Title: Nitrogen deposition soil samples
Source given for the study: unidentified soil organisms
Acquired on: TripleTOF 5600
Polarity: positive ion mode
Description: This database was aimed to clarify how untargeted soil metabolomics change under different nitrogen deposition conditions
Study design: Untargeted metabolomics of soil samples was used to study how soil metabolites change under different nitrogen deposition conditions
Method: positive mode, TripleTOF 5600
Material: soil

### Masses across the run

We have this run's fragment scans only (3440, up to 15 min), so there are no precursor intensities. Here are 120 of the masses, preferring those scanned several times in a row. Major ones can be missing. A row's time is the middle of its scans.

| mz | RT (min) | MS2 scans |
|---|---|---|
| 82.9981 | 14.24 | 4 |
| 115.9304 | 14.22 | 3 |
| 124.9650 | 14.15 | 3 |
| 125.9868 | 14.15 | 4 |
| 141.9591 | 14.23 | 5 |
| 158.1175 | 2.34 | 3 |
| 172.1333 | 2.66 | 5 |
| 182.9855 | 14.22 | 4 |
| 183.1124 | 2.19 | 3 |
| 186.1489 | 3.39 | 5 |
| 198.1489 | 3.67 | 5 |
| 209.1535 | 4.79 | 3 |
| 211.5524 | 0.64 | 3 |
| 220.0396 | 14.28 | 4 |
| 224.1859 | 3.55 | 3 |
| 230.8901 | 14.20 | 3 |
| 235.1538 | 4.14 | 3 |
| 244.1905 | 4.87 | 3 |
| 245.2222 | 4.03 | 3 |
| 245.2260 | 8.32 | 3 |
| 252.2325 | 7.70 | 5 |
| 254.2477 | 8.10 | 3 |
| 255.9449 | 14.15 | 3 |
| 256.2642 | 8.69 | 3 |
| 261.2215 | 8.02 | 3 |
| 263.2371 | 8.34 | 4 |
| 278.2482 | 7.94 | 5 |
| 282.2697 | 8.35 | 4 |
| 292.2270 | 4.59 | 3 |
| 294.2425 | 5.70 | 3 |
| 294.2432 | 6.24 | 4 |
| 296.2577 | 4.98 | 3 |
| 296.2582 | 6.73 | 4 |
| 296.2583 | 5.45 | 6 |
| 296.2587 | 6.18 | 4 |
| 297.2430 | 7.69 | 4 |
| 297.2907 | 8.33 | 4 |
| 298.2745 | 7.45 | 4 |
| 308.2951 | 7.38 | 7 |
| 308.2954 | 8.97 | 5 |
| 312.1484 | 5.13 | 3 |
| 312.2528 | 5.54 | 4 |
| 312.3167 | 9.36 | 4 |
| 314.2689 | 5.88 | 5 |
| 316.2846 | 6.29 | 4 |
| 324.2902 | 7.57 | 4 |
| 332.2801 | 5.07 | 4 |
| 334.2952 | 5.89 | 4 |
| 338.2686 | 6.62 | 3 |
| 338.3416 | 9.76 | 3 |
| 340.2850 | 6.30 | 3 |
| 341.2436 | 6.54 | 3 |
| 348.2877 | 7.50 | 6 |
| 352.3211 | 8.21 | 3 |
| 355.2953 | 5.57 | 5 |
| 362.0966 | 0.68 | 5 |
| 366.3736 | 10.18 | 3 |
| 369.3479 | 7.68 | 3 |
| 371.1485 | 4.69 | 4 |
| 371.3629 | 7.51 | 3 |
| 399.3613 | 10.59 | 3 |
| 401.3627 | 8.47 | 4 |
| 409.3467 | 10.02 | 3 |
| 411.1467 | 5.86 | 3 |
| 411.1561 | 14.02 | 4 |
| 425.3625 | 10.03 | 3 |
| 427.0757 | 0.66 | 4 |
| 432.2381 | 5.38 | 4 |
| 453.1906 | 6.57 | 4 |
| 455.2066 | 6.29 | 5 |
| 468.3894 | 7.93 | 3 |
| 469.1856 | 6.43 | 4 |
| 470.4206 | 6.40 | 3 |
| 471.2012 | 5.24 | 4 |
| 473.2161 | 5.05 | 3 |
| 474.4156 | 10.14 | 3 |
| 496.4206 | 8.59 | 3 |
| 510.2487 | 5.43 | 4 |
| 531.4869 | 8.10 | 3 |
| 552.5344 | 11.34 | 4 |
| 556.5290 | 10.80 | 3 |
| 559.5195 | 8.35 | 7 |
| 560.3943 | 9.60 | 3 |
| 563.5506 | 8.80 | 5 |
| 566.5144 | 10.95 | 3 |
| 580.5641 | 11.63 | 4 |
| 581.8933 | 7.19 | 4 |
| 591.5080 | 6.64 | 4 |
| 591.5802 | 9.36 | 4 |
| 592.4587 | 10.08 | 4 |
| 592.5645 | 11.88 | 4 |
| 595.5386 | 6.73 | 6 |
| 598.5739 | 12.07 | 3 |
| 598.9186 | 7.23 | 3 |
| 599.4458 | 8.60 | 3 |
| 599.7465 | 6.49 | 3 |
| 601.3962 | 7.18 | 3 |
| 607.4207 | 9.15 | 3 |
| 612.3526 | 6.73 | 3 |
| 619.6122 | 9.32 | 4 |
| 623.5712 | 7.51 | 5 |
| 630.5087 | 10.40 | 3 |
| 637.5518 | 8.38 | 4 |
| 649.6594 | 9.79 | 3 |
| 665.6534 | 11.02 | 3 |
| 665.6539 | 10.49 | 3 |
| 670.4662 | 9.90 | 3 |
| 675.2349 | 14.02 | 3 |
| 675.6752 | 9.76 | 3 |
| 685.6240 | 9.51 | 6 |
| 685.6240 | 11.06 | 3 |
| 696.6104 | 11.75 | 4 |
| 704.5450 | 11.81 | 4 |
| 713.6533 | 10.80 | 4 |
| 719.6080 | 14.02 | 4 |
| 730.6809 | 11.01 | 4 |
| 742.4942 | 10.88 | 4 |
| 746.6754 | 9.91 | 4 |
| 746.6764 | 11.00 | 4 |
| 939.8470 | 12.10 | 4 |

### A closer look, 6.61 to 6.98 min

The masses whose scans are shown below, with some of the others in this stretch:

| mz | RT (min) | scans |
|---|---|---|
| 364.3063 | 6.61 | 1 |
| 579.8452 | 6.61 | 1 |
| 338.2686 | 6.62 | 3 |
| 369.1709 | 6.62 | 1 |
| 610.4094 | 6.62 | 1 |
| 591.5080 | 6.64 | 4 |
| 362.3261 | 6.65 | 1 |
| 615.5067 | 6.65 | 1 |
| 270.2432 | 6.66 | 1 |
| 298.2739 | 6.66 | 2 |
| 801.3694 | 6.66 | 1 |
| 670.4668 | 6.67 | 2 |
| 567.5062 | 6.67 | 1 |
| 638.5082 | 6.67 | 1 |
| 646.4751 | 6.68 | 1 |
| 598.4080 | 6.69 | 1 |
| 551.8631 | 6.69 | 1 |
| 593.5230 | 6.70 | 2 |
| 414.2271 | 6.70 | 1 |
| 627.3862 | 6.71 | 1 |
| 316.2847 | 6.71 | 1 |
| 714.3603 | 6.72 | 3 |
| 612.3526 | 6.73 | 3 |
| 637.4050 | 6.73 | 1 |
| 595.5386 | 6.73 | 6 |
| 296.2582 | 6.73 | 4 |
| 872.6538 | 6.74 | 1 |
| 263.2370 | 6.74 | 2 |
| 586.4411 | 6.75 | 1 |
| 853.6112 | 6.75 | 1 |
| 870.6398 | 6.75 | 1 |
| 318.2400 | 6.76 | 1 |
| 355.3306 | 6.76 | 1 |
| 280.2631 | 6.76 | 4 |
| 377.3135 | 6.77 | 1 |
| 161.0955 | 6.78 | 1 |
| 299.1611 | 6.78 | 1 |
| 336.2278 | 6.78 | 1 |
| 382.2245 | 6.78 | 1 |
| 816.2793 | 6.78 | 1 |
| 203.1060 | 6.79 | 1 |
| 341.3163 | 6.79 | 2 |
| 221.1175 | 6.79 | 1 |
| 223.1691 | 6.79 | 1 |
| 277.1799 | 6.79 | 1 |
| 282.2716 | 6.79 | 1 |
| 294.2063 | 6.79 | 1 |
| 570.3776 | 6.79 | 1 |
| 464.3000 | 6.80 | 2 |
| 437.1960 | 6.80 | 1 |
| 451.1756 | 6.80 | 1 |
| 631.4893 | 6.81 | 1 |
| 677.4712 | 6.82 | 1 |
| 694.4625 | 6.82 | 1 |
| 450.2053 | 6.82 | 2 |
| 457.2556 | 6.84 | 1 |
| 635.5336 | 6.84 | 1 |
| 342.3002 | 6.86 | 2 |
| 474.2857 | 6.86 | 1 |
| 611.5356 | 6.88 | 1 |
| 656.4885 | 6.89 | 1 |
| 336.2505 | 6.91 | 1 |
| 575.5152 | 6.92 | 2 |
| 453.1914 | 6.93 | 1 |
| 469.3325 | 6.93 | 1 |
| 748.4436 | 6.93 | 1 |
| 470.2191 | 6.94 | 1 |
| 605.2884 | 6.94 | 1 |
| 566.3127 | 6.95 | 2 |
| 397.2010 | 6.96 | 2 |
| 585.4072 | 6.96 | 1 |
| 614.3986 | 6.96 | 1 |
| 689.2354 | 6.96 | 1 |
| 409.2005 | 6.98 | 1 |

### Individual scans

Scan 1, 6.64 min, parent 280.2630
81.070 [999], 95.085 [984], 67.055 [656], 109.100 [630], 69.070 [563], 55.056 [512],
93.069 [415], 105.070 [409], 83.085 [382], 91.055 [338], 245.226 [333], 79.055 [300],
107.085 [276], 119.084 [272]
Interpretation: Composition C18H34NO+; not identified further. Estimated probability 1.00. Class: Fatty Acyls.
Fragment ions: 245.226 C18H29+ loss of H2O + NH3 | 119.084 C9H11+ | 109.100 C8H13+ | 107.085 C8H11+ | 105.070 C8H9+ | 95.085 C7H11+ | 93.069 C7H9+ | 91.055 C7H7+ | 83.085 C6H11+ | 81.070 C6H9+ | 79.055 C6H7+ | 69.070 C5H9+ | 67.055 C5H7+

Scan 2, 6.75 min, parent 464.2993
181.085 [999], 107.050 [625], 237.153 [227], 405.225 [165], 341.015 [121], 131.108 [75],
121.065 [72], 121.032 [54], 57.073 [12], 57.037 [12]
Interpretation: Composition C26H42NO6+; not identified further. Estimated probability 0.99.
Fragment ions: 405.225 C23H33O6+ loss of C3H9N | 181.085 C10H13O3+ | 131.108 C7H15O2+ | 121.065 C8H9O+ | 107.050 C7H7O+

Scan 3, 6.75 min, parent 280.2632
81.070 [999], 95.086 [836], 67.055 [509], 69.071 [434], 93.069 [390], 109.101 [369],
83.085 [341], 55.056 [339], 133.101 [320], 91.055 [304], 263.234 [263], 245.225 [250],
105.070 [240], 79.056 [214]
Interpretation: Composition C18H34NO+; not identified further. Estimated probability 1.00. Class: Fatty Acyls.
Fragment ions: 245.225 C18H29+ loss of H2O + NH3 | 133.101 C10H13+ | 109.101 C8H13+ | 105.070 C8H9+ | 95.086 C7H11+ | 93.069 C7H9+ | 91.055 C7H7+ | 83.085 C6H11+ | 81.070 C6H9+ | 79.056 C6H7+ | 69.071 C5H9+ | 67.055 C5H7+

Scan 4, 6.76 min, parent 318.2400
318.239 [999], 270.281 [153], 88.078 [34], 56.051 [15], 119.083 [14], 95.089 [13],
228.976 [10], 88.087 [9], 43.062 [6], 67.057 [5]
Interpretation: Composition C18H33NNaO2+; not identified further. This ion alone may not settle the call.

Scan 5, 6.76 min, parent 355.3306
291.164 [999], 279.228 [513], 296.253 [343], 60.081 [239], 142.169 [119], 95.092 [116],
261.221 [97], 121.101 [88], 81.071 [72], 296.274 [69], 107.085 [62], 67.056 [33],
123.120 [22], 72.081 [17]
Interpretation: Ion formula probably C21H43N2O2+. A better scan would help confirm this. Some main peaks are unassigned, so the spectrum may be mixed.

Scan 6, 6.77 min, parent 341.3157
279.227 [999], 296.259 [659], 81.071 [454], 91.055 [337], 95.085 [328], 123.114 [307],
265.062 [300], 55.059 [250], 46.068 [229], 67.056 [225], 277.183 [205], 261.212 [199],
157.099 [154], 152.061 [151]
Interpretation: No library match. Formula: undetermined. Mass differences fit C2H7N to 296.259. By mass alone: 91.055 C7H7+, 81.071 C6H9+.

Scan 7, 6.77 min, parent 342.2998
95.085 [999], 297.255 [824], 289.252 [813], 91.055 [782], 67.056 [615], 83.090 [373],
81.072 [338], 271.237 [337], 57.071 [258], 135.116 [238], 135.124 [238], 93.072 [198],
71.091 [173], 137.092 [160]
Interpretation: Ion formula probably C20H40NO3+. Estimated probability 0.81.
Fragment ions: 289.252 C20H33O+ loss of 2 H2O + NH3 | 135.116 C10H15+ | 95.085 C7H11+ | 91.055 C7H7+ | 57.071 C4H9+

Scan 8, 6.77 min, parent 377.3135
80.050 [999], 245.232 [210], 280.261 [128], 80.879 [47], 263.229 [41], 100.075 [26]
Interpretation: Ion formula probably C23H41N2O2+. A better scan would help confirm this. Estimated probability 0.86.
Fragment ions: 280.261 C18H34NO+ loss of C5H7NO | 80.050 C5H6N+

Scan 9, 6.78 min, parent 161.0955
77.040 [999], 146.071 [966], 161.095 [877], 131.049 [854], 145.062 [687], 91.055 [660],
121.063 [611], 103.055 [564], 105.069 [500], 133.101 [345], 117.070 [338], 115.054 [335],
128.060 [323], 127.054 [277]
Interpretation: Composition C11H13O+; not identified further. Estimated probability 1.00.
Fragment ions: 161.095 C11H13O+ (precursor) | 133.101 C10H13+ loss of CO | 131.049 C9H7O+ loss of C2H6 | 127.054 C10H7+ | 121.063 C8H9O+ loss of C3H4 | 117.070 C9H9+ loss of C2H4O | 115.054 C9H7+ loss of C2H6O | 105.069 C8H9+ loss of C3H4O | 103.055 C8H7+ loss of C3H6O | 91.055 C7H7+ loss of C4H6O | 77.040 C6H5+ loss of C5H8O

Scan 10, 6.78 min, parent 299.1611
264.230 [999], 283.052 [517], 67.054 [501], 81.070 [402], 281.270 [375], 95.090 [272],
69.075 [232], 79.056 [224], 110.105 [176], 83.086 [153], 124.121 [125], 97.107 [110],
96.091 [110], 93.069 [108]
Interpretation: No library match. Formula: undetermined. By mass alone: 83.086 C6H11+, 81.070 C6H9+, 67.054 C5H7+.

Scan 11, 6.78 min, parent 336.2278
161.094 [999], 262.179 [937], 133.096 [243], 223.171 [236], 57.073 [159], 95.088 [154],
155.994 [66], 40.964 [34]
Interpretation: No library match. Candidate ion formulas, none certain: C18H30N3O3+, score 0.64. If right, neutral C18H29N3O3, [M+H]+. Under C18H30N3O3+: fragment formulas: 262.179 C16H24NO2+, 223.171 C14H23O2+, 133.096 C5H13N2O2+.

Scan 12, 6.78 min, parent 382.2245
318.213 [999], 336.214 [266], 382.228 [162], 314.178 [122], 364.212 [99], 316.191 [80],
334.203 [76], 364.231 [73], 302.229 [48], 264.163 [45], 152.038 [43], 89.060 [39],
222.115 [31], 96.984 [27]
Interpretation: Ion formula probably C17H36NO6S+. Estimated probability 0.68.
Fragment ions: 382.228 C17H36NO6S+ (precursor) | 334.203 C16H32NO4S+ loss of CH4O2 | 318.213 C16H32NO3S+ loss of CH2O2 + H2O | 314.178 C16H28NO3S+ | 264.163 C12H26NO3S+ | 152.038 C4H10NO3S+

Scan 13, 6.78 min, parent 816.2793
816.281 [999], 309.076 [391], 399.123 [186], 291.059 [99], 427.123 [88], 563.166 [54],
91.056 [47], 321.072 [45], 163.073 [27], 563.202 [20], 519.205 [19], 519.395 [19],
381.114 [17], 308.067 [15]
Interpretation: Ion formula probably C50H42NO10+. Estimated probability 0.65.
Fragment ions: 816.281 C50H42NO10+ (precursor) | 399.123 C25H19O5+ | 381.114 C25H17O4+ | 309.076 C18H13O5+ | 91.056 C7H7+

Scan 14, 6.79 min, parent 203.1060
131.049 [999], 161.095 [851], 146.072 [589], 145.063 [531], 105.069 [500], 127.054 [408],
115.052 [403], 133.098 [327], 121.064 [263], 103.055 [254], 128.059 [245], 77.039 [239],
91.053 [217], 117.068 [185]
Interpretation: Composition C13H15O2+; not identified further. Estimated probability 1.00.
Fragment ions: 161.095 C11H13O+ loss of C2H2O | 131.049 C9H7O+ loss of C4H8O | 127.054 C10H7+ loss of C3H8O2 | 121.064 C8H9O+ loss of C5H6O | 105.069 C8H9+ loss of C5H6O2 | 103.055 C8H7+ | 77.039 C6H5+

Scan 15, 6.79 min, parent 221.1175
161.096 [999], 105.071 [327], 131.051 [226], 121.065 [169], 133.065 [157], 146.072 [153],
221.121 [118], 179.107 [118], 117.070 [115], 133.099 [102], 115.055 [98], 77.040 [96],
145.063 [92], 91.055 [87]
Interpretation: Composition C13H17O3+; not identified further. Estimated probability 1.00.
Fragment ions: 179.107 C11H15O2+ loss of C2H2O | 161.096 C11H13O+ loss of C2H4O2 | 145.063 C10H9O+ loss of C3H8O2 | 133.065 C9H9O+ loss of C4H8O2 | 121.065 C8H9O+ | 117.070 C9H9+ | 115.055 C9H7+ | 105.071 C8H9+ | 91.055 C7H7+

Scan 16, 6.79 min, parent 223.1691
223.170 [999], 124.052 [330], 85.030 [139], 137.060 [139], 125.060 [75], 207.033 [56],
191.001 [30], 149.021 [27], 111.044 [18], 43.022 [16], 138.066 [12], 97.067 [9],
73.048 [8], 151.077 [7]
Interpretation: C14H23O2+; most likely C14H22O2 as [M+H]+. No structure assigned. Estimated probability 0.99.
Fragment ions: 223.170 C14H23O2+ (precursor) | 137.060 C8H9O2+ loss of C6H14 | 125.060 C7H9O2+ loss of C7H14 | 111.044 C6H7O2+ | 85.030 C4H5O2+

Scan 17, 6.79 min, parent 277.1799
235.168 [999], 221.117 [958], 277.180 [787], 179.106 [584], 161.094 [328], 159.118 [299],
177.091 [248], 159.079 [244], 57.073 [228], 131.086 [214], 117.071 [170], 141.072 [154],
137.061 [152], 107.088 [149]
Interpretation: C17H25O3+; most likely C17H24O3 as [M+H]+. No structure assigned. Estimated probability 0.94.
Fragment ions: 277.180 C17H25O3+ (precursor) | 235.168 C15H23O2+ loss of C2H2O | 221.117 C13H17O3+ loss of C4H8 | 179.106 C11H15O2+ loss of C6H10O | 177.091 C11H13O2+ | 159.118 C12H15+ | 137.061 C8H9O2+ | 131.086 C10H11+ | 117.071 C9H9+

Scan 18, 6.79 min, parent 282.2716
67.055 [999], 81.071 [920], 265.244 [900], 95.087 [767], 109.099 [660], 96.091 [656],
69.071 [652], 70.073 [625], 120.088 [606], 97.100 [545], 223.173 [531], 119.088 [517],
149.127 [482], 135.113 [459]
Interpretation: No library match. Formula: undetermined. Mass differences fit NH3 to 265.244. By mass alone: 81.071 C6H9+, 69.071 C5H9+, 67.055 C5H7+.

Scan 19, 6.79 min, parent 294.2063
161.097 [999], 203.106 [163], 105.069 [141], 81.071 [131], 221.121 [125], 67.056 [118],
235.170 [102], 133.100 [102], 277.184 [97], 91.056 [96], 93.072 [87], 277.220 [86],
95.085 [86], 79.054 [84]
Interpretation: Comes out with scan 17, and together they fit one molecule, C17H24O3, as [M+H]+ there and [M+NH4]+ here. That would make the ion C17H28NO3+.
Fragment ions: 235.170 C15H23O2+ loss of C2H5NO | 161.097 C11H13O+ | 133.100 C10H13+ | 105.069 C8H9+ | 95.085 C7H11+ | 91.056 C7H7+ | 81.071 C6H9+ | 79.054 C6H7+

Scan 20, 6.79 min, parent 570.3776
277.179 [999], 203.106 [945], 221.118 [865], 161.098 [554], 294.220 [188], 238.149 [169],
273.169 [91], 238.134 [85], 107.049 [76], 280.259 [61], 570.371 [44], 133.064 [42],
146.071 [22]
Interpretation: Elutes with scan 17, and the two masses fit one molecule, C17H24O3, as [M+H]+ there and [2M+NH4]+ here. Without that clue: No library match. Candidate ion formulas, none certain: C27H57NO9P+, score 0.44.

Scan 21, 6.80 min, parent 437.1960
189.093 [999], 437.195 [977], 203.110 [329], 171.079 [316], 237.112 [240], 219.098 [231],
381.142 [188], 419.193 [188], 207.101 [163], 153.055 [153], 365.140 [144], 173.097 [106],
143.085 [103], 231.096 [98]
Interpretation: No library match. Candidate ion formulas, none certain: C18H33N2O8S+, score 0.12.

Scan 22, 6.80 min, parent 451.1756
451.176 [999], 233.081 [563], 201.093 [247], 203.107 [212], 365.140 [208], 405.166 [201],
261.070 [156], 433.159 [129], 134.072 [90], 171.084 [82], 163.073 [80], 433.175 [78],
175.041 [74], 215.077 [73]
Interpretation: Ion formula probably C26H27O7+. Estimated probability 0.60.
Fragment ions: 451.176 C26H27O7+ (precursor) | 365.140 C22H21O5+ loss of C4H6O2 | 233.081 C13H13O4+ | 203.107 C13H15O2+ | 201.093 C13H13O2+

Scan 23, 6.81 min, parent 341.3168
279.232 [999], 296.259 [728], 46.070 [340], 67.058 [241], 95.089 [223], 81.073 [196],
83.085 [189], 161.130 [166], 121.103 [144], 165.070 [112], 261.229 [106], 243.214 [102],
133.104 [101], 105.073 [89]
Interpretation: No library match. Formula: undetermined. Mass differences fit C2H7N to 296.259. By mass alone: 83.085 C6H11+.

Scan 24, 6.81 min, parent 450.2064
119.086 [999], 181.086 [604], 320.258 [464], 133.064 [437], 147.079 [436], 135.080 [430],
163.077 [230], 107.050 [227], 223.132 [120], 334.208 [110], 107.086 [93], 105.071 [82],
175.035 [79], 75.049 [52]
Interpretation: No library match. Formula: undetermined. By mass alone: 119.086 C9H11+, 107.086 C8H11+.

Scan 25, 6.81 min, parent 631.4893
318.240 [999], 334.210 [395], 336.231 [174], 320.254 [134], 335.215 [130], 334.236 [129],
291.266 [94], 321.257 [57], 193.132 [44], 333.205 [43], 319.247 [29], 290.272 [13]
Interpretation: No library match. Candidate ion formulas, none certain: C34H67N2O8+, score 0.14.

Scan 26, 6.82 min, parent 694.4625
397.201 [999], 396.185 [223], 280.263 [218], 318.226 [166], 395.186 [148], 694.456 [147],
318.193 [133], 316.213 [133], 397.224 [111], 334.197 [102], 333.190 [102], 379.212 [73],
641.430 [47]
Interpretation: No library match. Candidate ion formulas, none certain: C35H69NO10P+, score 0.17.

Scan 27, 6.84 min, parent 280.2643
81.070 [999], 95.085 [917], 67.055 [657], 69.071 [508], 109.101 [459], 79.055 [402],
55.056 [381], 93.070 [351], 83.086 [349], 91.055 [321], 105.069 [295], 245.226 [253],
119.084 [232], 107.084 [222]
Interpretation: Composition C18H34NO+; not identified further. Estimated probability 1.00. Class: Fatty Acyls.
Fragment ions: 245.226 C18H29+ loss of H2O + NH3 | 119.084 C9H11+ | 109.101 C8H13+ | 107.084 C8H11+ | 105.069 C8H9+ | 95.085 C7H11+ | 93.070 C7H9+ | 91.055 C7H7+ | 83.086 C6H11+ | 81.070 C6H9+ | 79.055 C6H7+ | 69.071 C5H9+ | 67.055 C5H7+

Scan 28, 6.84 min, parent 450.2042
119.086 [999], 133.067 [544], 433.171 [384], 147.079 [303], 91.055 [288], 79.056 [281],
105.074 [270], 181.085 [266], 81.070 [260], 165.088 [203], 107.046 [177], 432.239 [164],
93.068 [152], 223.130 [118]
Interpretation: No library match. Formula: undetermined. By mass alone: 119.086 C9H11+, 91.055 C7H7+.

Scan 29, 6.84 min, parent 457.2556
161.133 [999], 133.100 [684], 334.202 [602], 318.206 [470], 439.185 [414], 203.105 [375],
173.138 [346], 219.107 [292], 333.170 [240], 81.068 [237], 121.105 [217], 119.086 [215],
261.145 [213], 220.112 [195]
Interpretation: Ion formula probably C27H37O6+. A better scan would help confirm this. Estimated probability 0.80.
Fragment ions: 333.170 C19H25O5+ | 203.105 C13H15O2+ | 161.133 C12H17+ | 133.100 C10H13+ | 119.086 C9H11+ | 81.068 C6H9+

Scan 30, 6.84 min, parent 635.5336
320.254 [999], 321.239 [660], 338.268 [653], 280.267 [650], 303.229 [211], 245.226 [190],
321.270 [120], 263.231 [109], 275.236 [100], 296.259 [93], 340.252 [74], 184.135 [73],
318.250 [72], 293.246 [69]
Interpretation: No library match. Candidate ion formulas, none certain: C38H71N2O5+, score 0.13.

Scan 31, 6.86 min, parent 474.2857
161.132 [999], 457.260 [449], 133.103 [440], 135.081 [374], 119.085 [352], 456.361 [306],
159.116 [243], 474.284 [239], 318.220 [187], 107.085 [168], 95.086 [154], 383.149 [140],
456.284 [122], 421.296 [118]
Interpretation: Ion formula probably C27H40NO6+. This ion alone may not settle the call. Estimated probability 0.53.
Fragment ions: 474.284 C27H40NO6+ (precursor) | 457.260 C27H37O6+ loss of NH3 | 161.132 C12H17+ | 159.116 C12H15+ | 135.081 C9H11O+ | 133.103 C10H13+ | 119.085 C9H11+ | 107.085 C8H11+ | 95.086 C7H11+

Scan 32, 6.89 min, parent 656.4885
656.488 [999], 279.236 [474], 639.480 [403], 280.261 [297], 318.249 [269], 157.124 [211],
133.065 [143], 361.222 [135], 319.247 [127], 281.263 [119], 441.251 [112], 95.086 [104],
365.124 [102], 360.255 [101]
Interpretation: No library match. Formula: undetermined. By mass alone: 157.124 C9H17O2+, 95.086 C7H11+.

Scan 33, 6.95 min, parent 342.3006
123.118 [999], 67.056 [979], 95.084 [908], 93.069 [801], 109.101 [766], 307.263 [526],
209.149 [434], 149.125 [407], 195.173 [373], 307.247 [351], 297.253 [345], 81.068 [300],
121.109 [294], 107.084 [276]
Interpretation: Ion formula probably C20H40NO3+. Estimated probability 0.86.
Fragment ions: 307.263 C20H35O2+ loss of H2O + NH3 | 195.173 C13H23O+ | 123.118 C9H15+ | 109.101 C8H13+ | 107.084 C8H11+ | 93.069 C7H9+ | 67.056 C5H7+

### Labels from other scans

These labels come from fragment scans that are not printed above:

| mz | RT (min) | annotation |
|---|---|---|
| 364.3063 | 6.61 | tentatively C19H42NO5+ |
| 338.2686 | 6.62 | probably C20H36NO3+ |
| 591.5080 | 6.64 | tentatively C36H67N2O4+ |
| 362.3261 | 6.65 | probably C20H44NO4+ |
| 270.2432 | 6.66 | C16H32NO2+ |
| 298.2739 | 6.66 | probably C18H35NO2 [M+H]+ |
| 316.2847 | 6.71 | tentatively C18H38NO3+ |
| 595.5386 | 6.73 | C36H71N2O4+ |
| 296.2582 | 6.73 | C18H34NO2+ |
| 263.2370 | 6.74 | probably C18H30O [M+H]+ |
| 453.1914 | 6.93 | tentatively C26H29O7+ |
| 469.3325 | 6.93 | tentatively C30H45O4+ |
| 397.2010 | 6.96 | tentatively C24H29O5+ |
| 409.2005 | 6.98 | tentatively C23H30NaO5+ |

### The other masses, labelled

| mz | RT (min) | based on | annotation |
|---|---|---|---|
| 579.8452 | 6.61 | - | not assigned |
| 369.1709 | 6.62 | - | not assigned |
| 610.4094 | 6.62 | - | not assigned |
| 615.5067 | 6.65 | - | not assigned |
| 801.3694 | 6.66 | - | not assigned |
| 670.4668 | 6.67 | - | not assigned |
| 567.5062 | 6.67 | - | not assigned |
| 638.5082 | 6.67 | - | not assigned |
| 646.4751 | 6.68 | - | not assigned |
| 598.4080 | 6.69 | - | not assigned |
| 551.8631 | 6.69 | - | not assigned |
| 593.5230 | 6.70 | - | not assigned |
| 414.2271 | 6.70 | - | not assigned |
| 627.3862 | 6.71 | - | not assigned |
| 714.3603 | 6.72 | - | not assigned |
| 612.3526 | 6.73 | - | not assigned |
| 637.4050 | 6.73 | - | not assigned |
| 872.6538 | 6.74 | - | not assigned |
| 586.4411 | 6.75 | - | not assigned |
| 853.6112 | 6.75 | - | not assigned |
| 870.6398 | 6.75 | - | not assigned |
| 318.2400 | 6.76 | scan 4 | probably C18H33NNaO2+ |
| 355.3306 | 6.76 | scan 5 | tentatively C21H43N2O2+ (the spectrum may be mixed) |
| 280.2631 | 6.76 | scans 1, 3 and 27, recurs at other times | C18H34NO+ (perhaps background, or a peak's tail) |
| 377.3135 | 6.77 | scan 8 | tentatively C23H41N2O2+ |
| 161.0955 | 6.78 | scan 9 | C11H13O+ |
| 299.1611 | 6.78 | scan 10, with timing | probably [M+Na]+ of the molecule that gives 277.1799 (C17H24O3) |
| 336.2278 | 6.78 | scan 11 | not assigned |
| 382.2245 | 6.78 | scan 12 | tentatively C17H36NO6S+ |
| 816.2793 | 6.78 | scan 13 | tentatively C50H42NO10+ |
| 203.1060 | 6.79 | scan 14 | C13H15O2+ |
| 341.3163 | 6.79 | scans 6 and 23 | not assigned |
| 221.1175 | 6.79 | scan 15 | C13H17O3+ |
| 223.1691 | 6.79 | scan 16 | probably C14H22O2 [M+H]+ |
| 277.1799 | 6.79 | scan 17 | probably C17H24O3 [M+H]+ |
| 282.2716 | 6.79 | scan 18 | not assigned |
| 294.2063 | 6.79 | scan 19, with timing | probably [M+NH4]+ of the molecule that gives 277.1799 (C17H24O3) |
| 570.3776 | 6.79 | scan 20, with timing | probably [2M+NH4]+ of the molecule that gives 277.1799 (C17H24O3) |
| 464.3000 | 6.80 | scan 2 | C26H42NO6+ |
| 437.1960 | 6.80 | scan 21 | not assigned |
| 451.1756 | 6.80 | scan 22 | tentatively C26H27O7+ |
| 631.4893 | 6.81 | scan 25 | not assigned |
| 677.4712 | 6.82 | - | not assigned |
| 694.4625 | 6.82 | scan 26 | not assigned |
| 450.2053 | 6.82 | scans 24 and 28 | not assigned |
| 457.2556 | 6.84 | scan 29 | tentatively C27H37O6+ |
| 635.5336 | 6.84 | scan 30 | not assigned |
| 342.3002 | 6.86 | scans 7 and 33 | tentatively C20H40NO3+ |
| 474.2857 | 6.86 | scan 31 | tentatively C27H40NO6+ |
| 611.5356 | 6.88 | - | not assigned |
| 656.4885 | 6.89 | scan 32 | not assigned |
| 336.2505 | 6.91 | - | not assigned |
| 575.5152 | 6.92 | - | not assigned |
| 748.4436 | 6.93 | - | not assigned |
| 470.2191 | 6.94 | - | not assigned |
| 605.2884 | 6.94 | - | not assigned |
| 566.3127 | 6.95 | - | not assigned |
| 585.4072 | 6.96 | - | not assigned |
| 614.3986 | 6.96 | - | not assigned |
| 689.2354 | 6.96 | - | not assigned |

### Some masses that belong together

- At 6.79 min, 4 masses probably come from one molecule, C17H24O3: 277.1799 [M+H]+, 299.1611 [M+Na]+, 294.2063 [M+NH4]+ and 570.3776 [2M+NH4]+.